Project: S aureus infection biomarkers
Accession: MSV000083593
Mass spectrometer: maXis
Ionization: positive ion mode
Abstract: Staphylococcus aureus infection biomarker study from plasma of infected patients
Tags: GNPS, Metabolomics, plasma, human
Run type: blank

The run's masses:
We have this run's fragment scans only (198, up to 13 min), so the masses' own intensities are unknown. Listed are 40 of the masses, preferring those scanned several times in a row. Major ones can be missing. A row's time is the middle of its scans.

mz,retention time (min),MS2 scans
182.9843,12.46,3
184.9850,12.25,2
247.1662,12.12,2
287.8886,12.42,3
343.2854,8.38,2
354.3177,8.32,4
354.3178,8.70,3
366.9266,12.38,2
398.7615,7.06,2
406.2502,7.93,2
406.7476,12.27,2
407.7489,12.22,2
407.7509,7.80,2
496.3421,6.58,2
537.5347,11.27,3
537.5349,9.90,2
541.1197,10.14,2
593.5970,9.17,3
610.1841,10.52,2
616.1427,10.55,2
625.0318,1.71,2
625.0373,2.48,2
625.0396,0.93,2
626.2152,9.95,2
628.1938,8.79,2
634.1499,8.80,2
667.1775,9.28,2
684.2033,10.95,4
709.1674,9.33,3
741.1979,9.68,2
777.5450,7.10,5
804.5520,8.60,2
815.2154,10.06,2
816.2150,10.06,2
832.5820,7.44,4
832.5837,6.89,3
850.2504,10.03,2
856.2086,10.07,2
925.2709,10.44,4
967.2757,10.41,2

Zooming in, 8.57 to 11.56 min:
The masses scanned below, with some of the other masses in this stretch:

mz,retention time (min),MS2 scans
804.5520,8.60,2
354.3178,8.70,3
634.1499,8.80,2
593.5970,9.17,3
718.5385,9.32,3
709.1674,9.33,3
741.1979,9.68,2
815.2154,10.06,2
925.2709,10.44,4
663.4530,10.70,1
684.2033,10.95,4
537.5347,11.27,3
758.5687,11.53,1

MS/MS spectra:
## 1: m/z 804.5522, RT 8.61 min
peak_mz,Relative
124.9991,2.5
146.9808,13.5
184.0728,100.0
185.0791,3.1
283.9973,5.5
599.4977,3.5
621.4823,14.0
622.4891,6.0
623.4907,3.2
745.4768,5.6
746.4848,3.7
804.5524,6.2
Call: [M+H]+ of PC 38:7, C46H78NO8P. Confidence 0.94.
Assigned peaks: 804.5524 = C46H79NO8P+ precursor; 745.4768 = C43H70O8P+ (loss of C3H9N); 622.4891 = C37H69NO4P+

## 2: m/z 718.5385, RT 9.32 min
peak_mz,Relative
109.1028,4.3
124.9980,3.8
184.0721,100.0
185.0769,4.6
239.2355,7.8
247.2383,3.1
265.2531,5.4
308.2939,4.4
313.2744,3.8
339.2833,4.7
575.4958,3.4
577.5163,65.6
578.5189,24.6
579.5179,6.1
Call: The ion is C39H77NO8P+. Confidence 1.00. Class: Glycerophospholipids.
Assigned peaks: 577.5163 = C37H69O4+; 308.2939 = C20H38NO+; 265.2531 = C18H33O+; 239.2355 = C16H31O+

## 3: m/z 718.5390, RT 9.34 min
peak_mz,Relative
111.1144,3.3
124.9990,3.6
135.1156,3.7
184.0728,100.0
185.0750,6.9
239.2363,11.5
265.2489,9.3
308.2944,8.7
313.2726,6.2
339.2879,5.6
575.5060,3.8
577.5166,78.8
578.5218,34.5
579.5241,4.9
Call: The ion is C39H77NO8P+. Confidence 1.00. Class: Glycerophospholipids.
Assigned peaks: 577.5166 = C37H69O4+; 339.2879 = C21H39O3+; 313.2726 = C19H37O3+; 308.2944 = C20H38NO+; 239.2363 = C16H31O+

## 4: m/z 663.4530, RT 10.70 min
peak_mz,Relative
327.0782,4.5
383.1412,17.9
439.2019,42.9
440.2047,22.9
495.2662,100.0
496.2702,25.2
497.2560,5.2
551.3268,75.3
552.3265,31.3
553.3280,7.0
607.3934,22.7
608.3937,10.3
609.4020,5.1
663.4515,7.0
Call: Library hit: Tris(2,4-di-tert-butylphenyl)phosphate; C42H63O4P; [M+H]+; CC(C)(C)c1ccc(OP(=O)(Oc2ccc(C(C)(C)C)cc2C(C)(C)C)Oc2ccc(C(C)(C)C)cc2C(C)(C)C)c(C(C)(C)C)c1. Belongs to Organic phosphoric acids and derivatives.
Assigned peaks: 663.4515 = C42H64O4P+ precursor; 609.4020 = C38H58O4P+ (loss of C4H6); 607.3934 = C38H56O4P+ (loss of C4H8); 551.3268 = C34H48O4P+; 495.2662 = C30H40O4P+; 439.2019 = C26H32O4P+; 383.1412 = C22H24O4P+

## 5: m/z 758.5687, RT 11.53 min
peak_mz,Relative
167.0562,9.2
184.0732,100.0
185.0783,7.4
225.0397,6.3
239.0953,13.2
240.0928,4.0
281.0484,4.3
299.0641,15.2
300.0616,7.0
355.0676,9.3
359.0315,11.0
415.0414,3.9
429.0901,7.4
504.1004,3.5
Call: Lipid: PC 34:2 (C42H80NO8P, [M+H]+).
Assigned peaks: 299.0641 = C13H16O6P+

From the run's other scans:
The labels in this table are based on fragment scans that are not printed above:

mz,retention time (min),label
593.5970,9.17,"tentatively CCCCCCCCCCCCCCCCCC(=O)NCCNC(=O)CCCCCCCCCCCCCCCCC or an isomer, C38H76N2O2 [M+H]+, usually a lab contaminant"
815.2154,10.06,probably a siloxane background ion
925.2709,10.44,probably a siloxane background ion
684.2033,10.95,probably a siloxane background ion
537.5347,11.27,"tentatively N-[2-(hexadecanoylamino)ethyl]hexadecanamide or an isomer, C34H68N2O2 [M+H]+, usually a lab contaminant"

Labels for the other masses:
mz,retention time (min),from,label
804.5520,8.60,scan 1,"PC 38:7, C46H78NO8P [M+H]+"
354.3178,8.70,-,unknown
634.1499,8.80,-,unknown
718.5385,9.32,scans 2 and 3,C39H77NO8P+
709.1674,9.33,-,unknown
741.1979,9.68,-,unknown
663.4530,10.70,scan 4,"putatively Tris(2,4-di-tert-butylphenyl)phosphate, C42H63O4P [M+H]+, usually a lab contaminant"
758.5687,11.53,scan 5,"PC 34:2, C42H80NO8P [M+H]+"